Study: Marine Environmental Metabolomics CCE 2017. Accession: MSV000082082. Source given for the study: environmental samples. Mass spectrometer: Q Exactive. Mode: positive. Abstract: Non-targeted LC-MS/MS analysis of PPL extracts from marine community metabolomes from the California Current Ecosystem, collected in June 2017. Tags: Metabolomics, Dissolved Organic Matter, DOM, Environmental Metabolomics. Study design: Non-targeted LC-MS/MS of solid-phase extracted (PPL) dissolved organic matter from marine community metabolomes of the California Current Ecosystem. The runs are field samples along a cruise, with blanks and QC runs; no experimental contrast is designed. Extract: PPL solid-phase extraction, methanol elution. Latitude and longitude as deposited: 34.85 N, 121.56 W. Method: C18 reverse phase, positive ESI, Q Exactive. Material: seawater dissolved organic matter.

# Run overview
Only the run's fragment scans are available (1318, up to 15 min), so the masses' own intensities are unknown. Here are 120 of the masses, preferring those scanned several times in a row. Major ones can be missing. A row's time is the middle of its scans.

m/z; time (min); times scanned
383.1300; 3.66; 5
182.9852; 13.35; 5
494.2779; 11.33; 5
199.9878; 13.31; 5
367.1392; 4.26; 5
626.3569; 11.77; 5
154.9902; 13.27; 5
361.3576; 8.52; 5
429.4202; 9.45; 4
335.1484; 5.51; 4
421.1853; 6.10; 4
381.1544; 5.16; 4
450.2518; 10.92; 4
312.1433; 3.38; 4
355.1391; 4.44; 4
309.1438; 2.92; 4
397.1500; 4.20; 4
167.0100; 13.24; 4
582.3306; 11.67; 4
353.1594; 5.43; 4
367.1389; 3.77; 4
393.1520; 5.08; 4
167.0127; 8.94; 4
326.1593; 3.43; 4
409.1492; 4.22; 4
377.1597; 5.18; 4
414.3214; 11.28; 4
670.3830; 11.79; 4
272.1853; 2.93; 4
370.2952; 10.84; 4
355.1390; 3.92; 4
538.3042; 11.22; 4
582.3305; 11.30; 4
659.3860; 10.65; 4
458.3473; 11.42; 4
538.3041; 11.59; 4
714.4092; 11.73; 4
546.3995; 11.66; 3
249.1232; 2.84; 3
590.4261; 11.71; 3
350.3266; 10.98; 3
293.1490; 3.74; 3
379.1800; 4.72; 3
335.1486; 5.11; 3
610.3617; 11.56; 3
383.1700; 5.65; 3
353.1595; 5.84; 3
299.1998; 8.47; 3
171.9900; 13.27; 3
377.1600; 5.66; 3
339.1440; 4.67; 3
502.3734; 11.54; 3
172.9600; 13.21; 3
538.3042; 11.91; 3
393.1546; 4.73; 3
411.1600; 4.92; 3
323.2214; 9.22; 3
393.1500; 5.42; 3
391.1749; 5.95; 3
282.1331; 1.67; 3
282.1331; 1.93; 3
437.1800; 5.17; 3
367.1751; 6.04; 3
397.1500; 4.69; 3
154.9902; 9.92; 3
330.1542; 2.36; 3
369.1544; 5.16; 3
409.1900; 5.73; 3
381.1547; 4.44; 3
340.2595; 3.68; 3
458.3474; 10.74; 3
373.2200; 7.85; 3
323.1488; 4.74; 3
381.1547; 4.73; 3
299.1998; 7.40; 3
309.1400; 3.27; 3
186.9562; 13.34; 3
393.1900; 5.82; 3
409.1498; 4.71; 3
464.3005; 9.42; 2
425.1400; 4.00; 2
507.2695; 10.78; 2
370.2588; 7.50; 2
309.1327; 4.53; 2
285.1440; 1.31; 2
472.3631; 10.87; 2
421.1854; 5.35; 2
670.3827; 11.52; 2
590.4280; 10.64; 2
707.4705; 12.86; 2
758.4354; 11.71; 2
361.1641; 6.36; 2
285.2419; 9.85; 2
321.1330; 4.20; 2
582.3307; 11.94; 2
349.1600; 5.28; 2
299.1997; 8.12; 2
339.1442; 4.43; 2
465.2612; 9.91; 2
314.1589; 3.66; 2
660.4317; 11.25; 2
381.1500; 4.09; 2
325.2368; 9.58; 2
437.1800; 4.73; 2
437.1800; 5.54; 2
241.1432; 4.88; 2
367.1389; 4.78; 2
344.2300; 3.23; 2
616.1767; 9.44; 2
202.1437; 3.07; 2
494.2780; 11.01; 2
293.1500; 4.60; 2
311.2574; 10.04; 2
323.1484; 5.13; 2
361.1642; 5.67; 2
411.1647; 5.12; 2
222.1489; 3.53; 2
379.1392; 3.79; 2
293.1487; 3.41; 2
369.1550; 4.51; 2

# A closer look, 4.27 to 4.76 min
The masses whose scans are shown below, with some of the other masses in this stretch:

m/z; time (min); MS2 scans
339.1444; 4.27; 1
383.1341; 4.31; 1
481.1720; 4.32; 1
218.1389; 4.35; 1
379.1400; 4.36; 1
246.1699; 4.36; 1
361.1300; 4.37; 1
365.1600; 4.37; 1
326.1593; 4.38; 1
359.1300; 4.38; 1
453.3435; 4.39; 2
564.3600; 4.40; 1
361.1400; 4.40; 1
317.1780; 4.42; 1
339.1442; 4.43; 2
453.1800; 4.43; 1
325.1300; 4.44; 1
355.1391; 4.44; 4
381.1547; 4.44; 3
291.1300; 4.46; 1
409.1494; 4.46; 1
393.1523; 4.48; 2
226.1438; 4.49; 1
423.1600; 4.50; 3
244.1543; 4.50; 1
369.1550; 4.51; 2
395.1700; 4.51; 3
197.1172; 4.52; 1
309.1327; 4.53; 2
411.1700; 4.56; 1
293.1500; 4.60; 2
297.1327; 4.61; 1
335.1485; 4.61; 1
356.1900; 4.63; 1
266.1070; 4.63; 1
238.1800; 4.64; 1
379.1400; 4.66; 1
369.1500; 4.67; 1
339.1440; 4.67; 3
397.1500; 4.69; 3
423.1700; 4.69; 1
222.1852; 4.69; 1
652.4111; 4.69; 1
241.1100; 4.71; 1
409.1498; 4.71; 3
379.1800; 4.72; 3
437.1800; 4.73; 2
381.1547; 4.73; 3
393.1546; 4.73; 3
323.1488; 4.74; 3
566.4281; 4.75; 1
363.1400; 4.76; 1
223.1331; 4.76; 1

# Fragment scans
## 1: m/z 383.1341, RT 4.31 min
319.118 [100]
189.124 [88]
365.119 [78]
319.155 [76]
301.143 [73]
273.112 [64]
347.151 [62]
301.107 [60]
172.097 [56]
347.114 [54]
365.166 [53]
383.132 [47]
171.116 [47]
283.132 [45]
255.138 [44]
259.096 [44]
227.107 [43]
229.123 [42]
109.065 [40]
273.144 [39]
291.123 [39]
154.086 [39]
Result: Best ion formula, uncertain: C18H23O9+. Estimated probability 0.82.
Peak assignments:
  m/z 109.065 C7H9O+
  m/z 227.107 C15H15O2+
  m/z 229.123 C15H17O2+
  m/z 259.096 C15H15O4+
  m/z 273.112 C16H17O4+
  m/z 291.123 C16H19O5+ loss of C2H4O4
  m/z 301.107 C17H17O5+
  m/z 319.118 C17H19O6+ loss of CH2O2 + H2O
  m/z 347.114 C18H19O7+ loss of 2 H2O
  m/z 383.132 precursor

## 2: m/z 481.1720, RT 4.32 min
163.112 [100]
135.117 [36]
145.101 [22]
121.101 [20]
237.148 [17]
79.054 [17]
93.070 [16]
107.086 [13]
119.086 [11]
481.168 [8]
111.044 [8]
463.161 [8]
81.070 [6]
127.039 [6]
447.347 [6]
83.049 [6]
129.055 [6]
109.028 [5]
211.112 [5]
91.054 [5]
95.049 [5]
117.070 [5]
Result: Ranked ion formulas (unconfirmed): C23H29O11+ 0.67. The first would be C23H28O11 as [M+H]+. Under C23H29O11+: fragments: 463.161 C23H27O10+, 237.148 C14H21O3+, 211.112 C15H15O+, 163.112 C11H15O+, 145.101 C11H13+, 135.117 C10H15+, 129.055 C6H9O3+, 127.039 C6H7O3+, 121.101 C9H13+, 119.086 C9H11+, 117.070 C9H9+, 111.044 C6H7O2+, 109.028 C6H5O2+, 107.086 C8H11+, 95.049 C6H7O+, 93.070 C7H9+, 91.054 C7H7+, 83.049 C5H7O+, 81.070 C6H9+, 79.054 C6H7+.

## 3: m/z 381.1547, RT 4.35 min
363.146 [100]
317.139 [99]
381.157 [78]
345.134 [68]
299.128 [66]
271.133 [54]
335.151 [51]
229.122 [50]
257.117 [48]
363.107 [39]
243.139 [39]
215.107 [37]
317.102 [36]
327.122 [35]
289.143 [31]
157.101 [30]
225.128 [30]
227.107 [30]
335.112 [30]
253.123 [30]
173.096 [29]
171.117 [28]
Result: C19H25O8+; most likely C19H24O8 as [M+H]+. No structure assigned. Estimated probability 0.98.
Peak assignments:
  m/z 157.101 C12H13+
  m/z 171.117 C13H15+
  m/z 173.096 C12H13O+
  m/z 215.107 C14H15O2+
  m/z 225.128 C16H17O+
  m/z 227.107 C15H15O2+
  m/z 229.122 C15H17O2+
  m/z 243.139 C16H19O2+
  m/z 253.123 C17H17O2+
  m/z 257.117 C16H17O3+
  m/z 271.133 C17H19O3+
  m/z 289.143 C17H21O4+ loss of C2H4O4
  m/z 299.128 C18H19O4+
  m/z 317.102 C17H17O6+
  m/z 317.139 C18H21O5+ loss of CH2O2 + H2O
  m/z 327.122 C19H19O5+ loss of 3 H2O
  m/z 335.112 C17H19O7+ loss of C2H6O
  m/z 345.134 C19H21O6+ loss of 2 H2O
  m/z 381.157 precursor

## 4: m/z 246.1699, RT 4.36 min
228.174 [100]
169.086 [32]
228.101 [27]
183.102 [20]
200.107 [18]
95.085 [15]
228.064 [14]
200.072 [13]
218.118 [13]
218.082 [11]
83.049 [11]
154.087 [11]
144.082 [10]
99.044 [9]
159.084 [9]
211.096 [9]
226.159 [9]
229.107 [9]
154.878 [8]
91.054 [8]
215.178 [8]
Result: Best ion formula, uncertain: C12H24NO4+.

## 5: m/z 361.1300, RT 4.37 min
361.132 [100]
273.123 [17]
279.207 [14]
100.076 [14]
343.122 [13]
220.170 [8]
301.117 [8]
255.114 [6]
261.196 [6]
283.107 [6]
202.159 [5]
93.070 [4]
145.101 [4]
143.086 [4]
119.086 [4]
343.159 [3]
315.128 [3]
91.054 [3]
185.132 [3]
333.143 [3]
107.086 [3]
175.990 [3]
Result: Small ions: 145.101 C11H13+, 143.086 C11H11+, 119.086 C9H11+, 107.086 C8H11+, 100.076 C5H10NO+, 93.070 C7H9+, 91.054 C7H7+.

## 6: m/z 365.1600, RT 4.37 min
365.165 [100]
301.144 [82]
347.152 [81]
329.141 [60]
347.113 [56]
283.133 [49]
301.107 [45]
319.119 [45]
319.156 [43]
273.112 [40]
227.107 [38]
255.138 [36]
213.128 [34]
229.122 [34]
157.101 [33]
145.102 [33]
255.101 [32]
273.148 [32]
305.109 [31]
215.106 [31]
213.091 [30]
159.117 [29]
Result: Mass differences fit CH2O2 to 319.156, C2H6O to 319.119, CH2O2 + H2O to 301.144. Small ions: 159.117 C12H15+, 157.101 C12H13+, 145.102 C11H13+.

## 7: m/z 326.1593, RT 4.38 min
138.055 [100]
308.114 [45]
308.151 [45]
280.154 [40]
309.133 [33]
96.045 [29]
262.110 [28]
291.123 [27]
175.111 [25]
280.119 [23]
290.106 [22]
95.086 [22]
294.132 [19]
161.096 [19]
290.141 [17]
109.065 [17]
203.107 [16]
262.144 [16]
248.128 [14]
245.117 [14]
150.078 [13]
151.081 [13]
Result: Mass differences fit NH3 to 309.133, H2O + NH3 to 291.123, CH2O2 to 280.154, CH2O2 + H2O to 262.144. Small ions: 138.055 C7H8NO2+, 109.065 C7H9O+, 96.045 C5H6NO+, 95.086 C7H11+.

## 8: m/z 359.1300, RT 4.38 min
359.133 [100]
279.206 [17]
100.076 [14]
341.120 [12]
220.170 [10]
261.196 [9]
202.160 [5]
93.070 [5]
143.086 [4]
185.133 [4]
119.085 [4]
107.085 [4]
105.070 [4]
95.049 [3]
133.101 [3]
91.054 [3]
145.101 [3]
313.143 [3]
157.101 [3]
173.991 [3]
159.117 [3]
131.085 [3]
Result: Mass differences fit H2O to 341.120. Small ions: 159.117 C12H15+, 157.101 C12H13+, 145.101 C11H13+, 143.086 C11H11+, 133.101 C10H13+, 131.085 C10H11+, 119.085 C9H11+, 107.085 C8H11+, 105.070 C8H9+, 100.076 C5H10NO+, 95.049 C6H7O+, 93.070 C7H9+, 91.054 C7H7+.

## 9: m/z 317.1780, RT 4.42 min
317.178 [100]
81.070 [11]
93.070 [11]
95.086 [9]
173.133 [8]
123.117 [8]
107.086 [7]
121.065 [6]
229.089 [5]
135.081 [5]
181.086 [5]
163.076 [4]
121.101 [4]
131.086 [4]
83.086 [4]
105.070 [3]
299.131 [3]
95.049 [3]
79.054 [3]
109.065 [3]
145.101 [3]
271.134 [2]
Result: Small ions: 173.133 C13H17+, 145.101 C11H13+, 131.086 C10H11+, 123.117 C9H15+, 121.101 C9H13+, 109.065 C7H9O+, 107.086 C8H11+, 105.070 C8H9+, 95.086 C7H11+, 95.049 C6H7O+, 93.070 C7H9+, 83.086 C6H11+, 81.070 C6H9+, 79.054 C6H7+. Ranked ion formulas (unconfirmed): C16H29O4S+ 0.43.

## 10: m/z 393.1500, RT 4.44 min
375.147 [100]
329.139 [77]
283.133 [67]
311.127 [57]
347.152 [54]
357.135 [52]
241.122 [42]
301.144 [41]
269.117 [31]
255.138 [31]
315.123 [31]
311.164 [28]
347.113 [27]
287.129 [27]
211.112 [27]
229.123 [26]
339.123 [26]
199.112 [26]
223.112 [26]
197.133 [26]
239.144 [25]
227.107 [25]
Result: Reads as calcium adduct ion (CaC15H31NO6S+). Estimated probability 0.52.

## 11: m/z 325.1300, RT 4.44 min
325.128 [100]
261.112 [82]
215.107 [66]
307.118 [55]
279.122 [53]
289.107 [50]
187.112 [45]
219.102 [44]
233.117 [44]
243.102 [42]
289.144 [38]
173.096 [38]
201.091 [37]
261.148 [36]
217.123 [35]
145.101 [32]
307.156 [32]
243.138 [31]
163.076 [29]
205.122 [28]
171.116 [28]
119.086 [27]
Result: C16H21O7+; most likely C16H20O7 as [M+H]+. No structure assigned. Estimated probability 0.85.
Peak assignments:
  m/z 119.086 C9H11+
  m/z 145.101 C11H13+
  m/z 163.076 C10H11O2+
  m/z 171.116 C13H15+
  m/z 173.096 C12H13O+
  m/z 187.112 C13H15O+
  m/z 201.091 C13H13O2+
  m/z 205.122 C13H17O2+
  m/z 215.107 C14H15O2+
  m/z 217.123 C14H17O2+
  m/z 219.102 C13H15O3+
  m/z 233.117 C14H17O3+ loss of C2H4O4
  m/z 243.102 C15H15O3+
  m/z 261.112 C15H17O4+ loss of CH2O2 + H2O
  m/z 279.122 C15H19O5+ loss of CH2O2
  m/z 289.107 C16H17O5+ loss of 2 H2O
  m/z 307.118 C16H19O6+ loss of H2O
  m/z 325.128 precursor

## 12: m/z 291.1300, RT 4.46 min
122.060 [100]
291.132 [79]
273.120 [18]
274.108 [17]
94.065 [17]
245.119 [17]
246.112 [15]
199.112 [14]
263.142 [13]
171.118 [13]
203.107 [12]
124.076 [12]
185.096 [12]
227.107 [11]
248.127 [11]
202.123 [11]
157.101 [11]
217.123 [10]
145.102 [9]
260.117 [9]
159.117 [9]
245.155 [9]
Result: Mass differences fit H2O to 273.120. Small ions: 124.076 C7H10NO+, 122.060 C7H8NO+, 94.065 C6H8N+. Ranked ion formulas (unconfirmed): C10H19N4O6+ 0.09.

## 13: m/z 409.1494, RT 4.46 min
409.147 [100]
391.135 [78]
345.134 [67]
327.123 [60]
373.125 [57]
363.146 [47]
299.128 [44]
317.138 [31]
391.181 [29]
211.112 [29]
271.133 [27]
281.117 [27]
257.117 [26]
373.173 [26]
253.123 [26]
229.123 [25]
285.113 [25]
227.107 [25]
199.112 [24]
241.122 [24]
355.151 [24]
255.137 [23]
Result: Mass differences fit HCl to 373.173, CH2O2 to 363.146, CH2O2 + H2O to 345.134.

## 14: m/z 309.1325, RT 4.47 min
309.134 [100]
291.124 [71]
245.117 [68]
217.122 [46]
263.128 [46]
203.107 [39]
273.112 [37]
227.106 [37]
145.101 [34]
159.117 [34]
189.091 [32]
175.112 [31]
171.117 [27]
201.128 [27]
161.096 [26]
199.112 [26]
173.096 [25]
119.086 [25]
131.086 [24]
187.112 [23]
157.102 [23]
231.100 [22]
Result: The ion is C16H21O6+. Estimated probability 1.00.
Peak assignments:
  m/z 119.086 C9H11+
  m/z 131.086 C10H11+
  m/z 145.101 C11H13+
  m/z 157.102 C12H13+
  m/z 159.117 C12H15+
  m/z 161.096 C11H13O+
  m/z 171.117 C13H15+
  m/z 173.096 C12H13O+
  m/z 175.112 C12H15O+
  m/z 187.112 C13H15O+
  m/z 189.091 C12H13O2+
  m/z 199.112 C14H15O+
  m/z 201.128 C14H17O+
  m/z 203.107 C13H15O2+
  m/z 217.122 C14H17O2+ loss of C2H4O4
  m/z 227.106 C15H15O2+
  m/z 245.117 C15H17O3+ loss of CH2O2 + H2O
  m/z 263.128 C15H19O4+ loss of CH2O2
  m/z 273.112 C16H17O4+ loss of 2 H2O
  m/z 309.134 precursor

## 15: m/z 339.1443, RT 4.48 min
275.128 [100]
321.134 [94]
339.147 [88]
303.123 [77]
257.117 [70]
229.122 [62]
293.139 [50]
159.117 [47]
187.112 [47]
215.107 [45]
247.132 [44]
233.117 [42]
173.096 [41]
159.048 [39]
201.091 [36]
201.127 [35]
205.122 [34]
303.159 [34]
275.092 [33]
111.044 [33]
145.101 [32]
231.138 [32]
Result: Mass differences fit H2O to 321.134, 2 H2O to 303.123, CH2O2 to 293.139, CH2O2 + H2O to 275.128. Ranked ion formulas (unconfirmed): C17H23O7+ 0.88; C18H19N4O3+ 0.12. The first would be C17H22O7 as [M+H]+. Under C17H23O7+: peaks explained: 321.134 C17H21O6+, 303.123 C17H19O5+, 293.139 C16H21O5+, 275.128 C16H19O4+, 275.092 C15H15O5+, 257.117 C16H17O3+, 247.132 C15H19O3+, 233.117 C14H17O3+, 231.138 C15H19O2+, 229.122 C15H17O2+, 215.107 C14H15O2+, 205.122 C13H17O2+, 201.127 C14H17O+, 201.091 C13H13O2+, 187.112 C13H15O+, 173.096 C12H13O+, 159.117 C12H15+, 145.101 C11H13+, 111.044 C6H7O2+. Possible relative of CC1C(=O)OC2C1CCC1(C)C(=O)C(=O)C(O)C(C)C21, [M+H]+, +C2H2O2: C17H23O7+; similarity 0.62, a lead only.

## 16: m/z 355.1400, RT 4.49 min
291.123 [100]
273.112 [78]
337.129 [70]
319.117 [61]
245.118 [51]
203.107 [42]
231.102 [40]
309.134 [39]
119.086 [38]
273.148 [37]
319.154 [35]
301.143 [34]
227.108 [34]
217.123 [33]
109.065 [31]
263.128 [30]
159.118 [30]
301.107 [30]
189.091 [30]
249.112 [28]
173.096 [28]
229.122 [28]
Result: Mass differences fit H2O to 337.129, CH2O2 to 309.134. Ranked ion formulas (unconfirmed): C17H23O8+ 0.55; C18H19N4O4+ 0.44. The first would be C17H22O8 as [M+H]+. Under C17H23O8+: assigned product ions: 337.129 C17H21O7+, 319.117 C17H19O6+, 309.134 C16H21O6+, 301.107 C17H17O5+, 291.123 C16H19O5+, 273.112 C16H17O4+, 263.128 C15H19O4+, 249.112 C14H17O4+, 245.118 C15H17O3+, 231.102 C14H15O3+, 229.122 C15H17O2+, 217.123 C14H17O2+, 203.107 C13H15O2+, 189.091 C12H13O2+, 173.096 C12H13O+, 159.118 C12H15+, 119.086 C9H11+, 109.065 C7H9O+.

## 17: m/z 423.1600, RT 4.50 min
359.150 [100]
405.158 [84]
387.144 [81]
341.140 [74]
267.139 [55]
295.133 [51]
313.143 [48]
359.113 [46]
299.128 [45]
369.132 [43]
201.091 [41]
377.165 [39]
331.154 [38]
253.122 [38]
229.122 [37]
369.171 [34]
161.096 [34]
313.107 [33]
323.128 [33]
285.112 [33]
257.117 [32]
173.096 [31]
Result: Reads as calcium adduct ion (CaC16H33NO7S+). Estimated probability 0.57.

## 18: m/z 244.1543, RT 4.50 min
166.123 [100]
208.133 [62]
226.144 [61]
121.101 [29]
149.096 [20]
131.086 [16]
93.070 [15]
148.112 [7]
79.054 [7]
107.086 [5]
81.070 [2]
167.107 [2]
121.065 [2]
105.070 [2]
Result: The ion is C12H22NO4+. Estimated probability 1.00.
Peak assignments:
  m/z 79.054 C6H7+
  m/z 93.070 C7H9+
  m/z 107.086 C8H11+
  m/z 121.101 C9H13+
  m/z 131.086 C10H11+
  m/z 148.112 C10H14N+
  m/z 149.096 C10H13O+
  m/z 166.123 C10H16NO+ loss of C2H6O3
  m/z 208.133 C12H18NO2+ loss of 2 H2O
  m/z 226.144 C12H20NO3+ loss of H2O

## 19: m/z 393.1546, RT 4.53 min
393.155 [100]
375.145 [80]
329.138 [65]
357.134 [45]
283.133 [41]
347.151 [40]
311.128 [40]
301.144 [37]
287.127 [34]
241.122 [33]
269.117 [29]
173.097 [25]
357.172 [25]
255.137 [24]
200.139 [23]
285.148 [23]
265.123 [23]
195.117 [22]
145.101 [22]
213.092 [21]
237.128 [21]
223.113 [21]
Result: Mass differences fit H2O to 375.145, 2 H2O to 357.134, CH2O2 + H2O to 329.138, C6H12O6 to 213.092. Small ions: 145.101 C11H13+. Ranked ion formulas (unconfirmed): C21H21N4O4+ 0.09.

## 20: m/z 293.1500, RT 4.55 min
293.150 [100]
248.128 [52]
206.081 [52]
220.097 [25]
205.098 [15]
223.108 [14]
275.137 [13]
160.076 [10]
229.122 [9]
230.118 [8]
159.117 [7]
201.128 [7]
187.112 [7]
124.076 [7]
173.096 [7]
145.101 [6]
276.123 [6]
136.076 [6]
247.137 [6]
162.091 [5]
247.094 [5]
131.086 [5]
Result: The ion is C15H21N2O4+. This scan alone may not settle the call. Estimated probability 0.90.
Peak assignments:
  m/z 124.076 C7H10NO+
  m/z 131.086 C10H11+
  m/z 136.076 C8H10NO+
  m/z 145.101 C11H13+
  m/z 159.117 C12H15+
  m/z 160.076 C10H10NO+
  m/z 162.091 C10H12NO+
  m/z 173.096 C12H13O+
  m/z 187.112 C13H15O+
  m/z 201.128 C14H17O+ loss of CH4N2O3
  m/z 206.081 C11H12NO3+ loss of C4H9NO
  m/z 220.097 C12H14NO3+ loss of C3H7NO
  m/z 223.108 C11H15N2O3+ loss of C4H6O
  m/z 230.118 C14H16NO2+ loss of CH5NO2
  m/z 248.128 C14H18NO3+ loss of CH3NO
  m/z 276.123 C15H18NO4+ loss of NH3
  m/z 293.150 precursor

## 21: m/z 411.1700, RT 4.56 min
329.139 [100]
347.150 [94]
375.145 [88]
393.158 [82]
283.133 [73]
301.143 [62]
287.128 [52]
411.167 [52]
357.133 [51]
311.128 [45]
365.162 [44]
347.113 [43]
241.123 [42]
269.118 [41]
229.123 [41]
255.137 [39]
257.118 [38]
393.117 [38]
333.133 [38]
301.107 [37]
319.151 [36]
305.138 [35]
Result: Reads as calcium adduct ion (CaC16H34NO6Cl+). This scan alone may not settle the call. Estimated probability 0.71.

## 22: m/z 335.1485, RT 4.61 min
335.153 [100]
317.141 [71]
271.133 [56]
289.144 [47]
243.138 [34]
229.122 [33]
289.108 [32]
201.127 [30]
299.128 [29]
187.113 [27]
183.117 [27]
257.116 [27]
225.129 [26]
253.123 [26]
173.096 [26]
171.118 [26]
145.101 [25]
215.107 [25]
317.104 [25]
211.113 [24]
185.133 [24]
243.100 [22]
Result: Mass differences fit 2 H2O to 299.128, CH2O2 to 289.144, C2H6O to 289.108, CH2O2 + H2O to 271.133. Small ions: 171.118 C13H15+, 145.101 C11H13+.

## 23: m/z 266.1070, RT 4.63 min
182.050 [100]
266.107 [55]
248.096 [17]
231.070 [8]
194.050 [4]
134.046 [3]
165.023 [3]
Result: Likely CSc1nc(NCC=C(C)CO)c2[nH]cnc2n1 (C11H15N5OS, [M+H]+). Estimated probability 0.80.
Chance of each structure for C11H15N5OS [M+H]+:
  CSc1nc(NCC=C(C)CO)c2[nH]cnc2n1, p=80%
  other, p=20%
Peak assignments:
  m/z 182.050 C6H8N5S+ (piece *Nc1nc(SC)nc2nc[nH]c12)
  m/z 231.070 C11H11N4S+ loss of H2O + NH3
  m/z 248.096 C11H14N5S+ loss of H2O
  m/z 266.107 precursor

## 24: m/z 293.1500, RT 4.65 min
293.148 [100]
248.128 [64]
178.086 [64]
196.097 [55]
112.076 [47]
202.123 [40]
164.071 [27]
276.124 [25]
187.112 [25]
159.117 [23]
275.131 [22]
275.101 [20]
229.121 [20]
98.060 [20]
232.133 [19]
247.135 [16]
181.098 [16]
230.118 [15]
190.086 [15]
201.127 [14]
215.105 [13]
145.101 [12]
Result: Mass differences fit NH3 to 276.124, CH3NO to 248.128. Ranked ion formulas (unconfirmed): C15H21N2O4+ 0.83. The first would be C15H20N2O4 as [M+H]+. Under C15H21N2O4+: peaks explained: 276.124 C15H18NO4+, 248.128 C14H18NO3+, 232.133 C14H18NO2+, 230.118 C14H16NO2+, 202.123 C13H16NO+, 201.127 C14H17O+, 196.097 C10H14NO3+, 190.086 C11H12NO2+, 187.112 C13H15O+, 181.098 C9H13N2O2+, 178.086 C10H12NO2+, 164.071 C9H10NO2+, 159.117 C12H15+, 145.101 C11H13+, 112.076 C6H10NO+, 98.060 C5H8NO+.

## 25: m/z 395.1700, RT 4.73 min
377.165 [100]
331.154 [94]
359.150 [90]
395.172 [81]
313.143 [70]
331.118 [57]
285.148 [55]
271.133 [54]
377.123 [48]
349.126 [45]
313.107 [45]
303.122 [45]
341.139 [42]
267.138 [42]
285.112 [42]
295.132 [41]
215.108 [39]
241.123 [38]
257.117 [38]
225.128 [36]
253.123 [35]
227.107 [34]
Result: C20H27O8+; most likely C20H26O8 as [M+H]+. No structure assigned. Estimated probability 0.95. Class: Prenol lipids.
Peak assignments:
  m/z 215.108 C14H15O2+
  m/z 225.128 C16H17O+
  m/z 227.107 C15H15O2+
  m/z 241.123 C16H17O2+
  m/z 253.123 C17H17O2+
  m/z 257.117 C16H17O3+
  m/z 267.138 C18H19O2+
  m/z 271.133 C17H19O3+
  m/z 285.112 C17H17O4+
  m/z 285.148 C18H21O3+
  m/z 295.132 C19H19O3+
  m/z 303.122 C17H19O5+ loss of C3H8O3
  m/z 313.107 C18H17O5+
  m/z 313.143 C19H21O4+
  m/z 331.118 C18H19O6+
  m/z 331.154 C19H23O5+ loss of CH2O2 + H2O
  m/z 341.139 C20H21O5+ loss of 3 H2O
  m/z 359.150 C20H23O6+ loss of 2 H2O
  m/z 395.172 precursor

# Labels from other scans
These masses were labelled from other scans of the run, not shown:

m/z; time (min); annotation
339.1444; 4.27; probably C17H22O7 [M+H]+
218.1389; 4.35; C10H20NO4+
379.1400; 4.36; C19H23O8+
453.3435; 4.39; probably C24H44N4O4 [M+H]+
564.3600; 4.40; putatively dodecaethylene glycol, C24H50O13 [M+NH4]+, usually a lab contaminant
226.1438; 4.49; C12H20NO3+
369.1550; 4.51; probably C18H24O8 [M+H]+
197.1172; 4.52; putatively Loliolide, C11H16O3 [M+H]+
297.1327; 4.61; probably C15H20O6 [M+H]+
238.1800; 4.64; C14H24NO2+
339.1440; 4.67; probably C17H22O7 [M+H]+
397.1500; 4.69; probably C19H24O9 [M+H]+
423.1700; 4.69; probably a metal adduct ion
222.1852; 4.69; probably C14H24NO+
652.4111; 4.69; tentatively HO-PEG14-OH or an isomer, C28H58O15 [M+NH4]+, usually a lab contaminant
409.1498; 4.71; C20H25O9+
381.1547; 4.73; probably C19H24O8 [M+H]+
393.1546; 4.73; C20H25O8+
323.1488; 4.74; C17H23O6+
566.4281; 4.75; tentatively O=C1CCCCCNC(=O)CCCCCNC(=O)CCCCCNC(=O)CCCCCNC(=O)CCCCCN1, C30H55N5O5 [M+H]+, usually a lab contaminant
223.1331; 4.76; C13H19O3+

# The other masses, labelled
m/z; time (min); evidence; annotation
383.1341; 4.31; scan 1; tentatively C18H23O9+
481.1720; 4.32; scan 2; unlabelled
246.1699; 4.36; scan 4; tentatively C12H24NO4+
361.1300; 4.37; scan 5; unlabelled
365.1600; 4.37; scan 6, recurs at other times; unlabelled (perhaps background, or a peak's tail)
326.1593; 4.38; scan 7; unlabelled
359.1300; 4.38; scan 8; unlabelled
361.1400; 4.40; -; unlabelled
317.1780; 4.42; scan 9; unlabelled
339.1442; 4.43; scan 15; unlabelled
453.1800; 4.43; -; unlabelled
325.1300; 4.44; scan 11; probably C16H20O7 [M+H]+
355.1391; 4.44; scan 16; unlabelled
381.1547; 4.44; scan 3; probably C19H24O8 [M+H]+
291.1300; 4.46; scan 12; unlabelled
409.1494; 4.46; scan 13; unlabelled
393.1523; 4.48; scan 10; probably a calcium adduct ion
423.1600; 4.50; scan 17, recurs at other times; probably a calcium adduct ion (perhaps background, or a peak's tail)
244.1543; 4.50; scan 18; C12H22NO4+
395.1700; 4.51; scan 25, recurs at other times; probably C20H26O8 [M+H]+ (perhaps background, or a peak's tail)
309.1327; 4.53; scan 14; C16H21O6+
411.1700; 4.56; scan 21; probably a calcium adduct ion
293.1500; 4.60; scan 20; probably C15H21N2O4+
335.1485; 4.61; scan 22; unlabelled
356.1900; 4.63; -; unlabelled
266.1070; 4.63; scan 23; likely CSc1nc(NCC=C(C)CO)c2[nH]cnc2n1, C11H15N5OS [M+H]+
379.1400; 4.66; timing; probably [M+H-H2O]+ of the molecule that gives 397.1500 (C19H24O9)
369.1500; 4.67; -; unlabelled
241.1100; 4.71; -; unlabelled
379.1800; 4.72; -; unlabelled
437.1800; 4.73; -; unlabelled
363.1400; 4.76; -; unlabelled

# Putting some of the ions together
- At 4.69 min, 2 masses probably come from one molecule, C19H24O9: 397.1500 [M+H]+ and 379.1400 [M+H-H2O]+.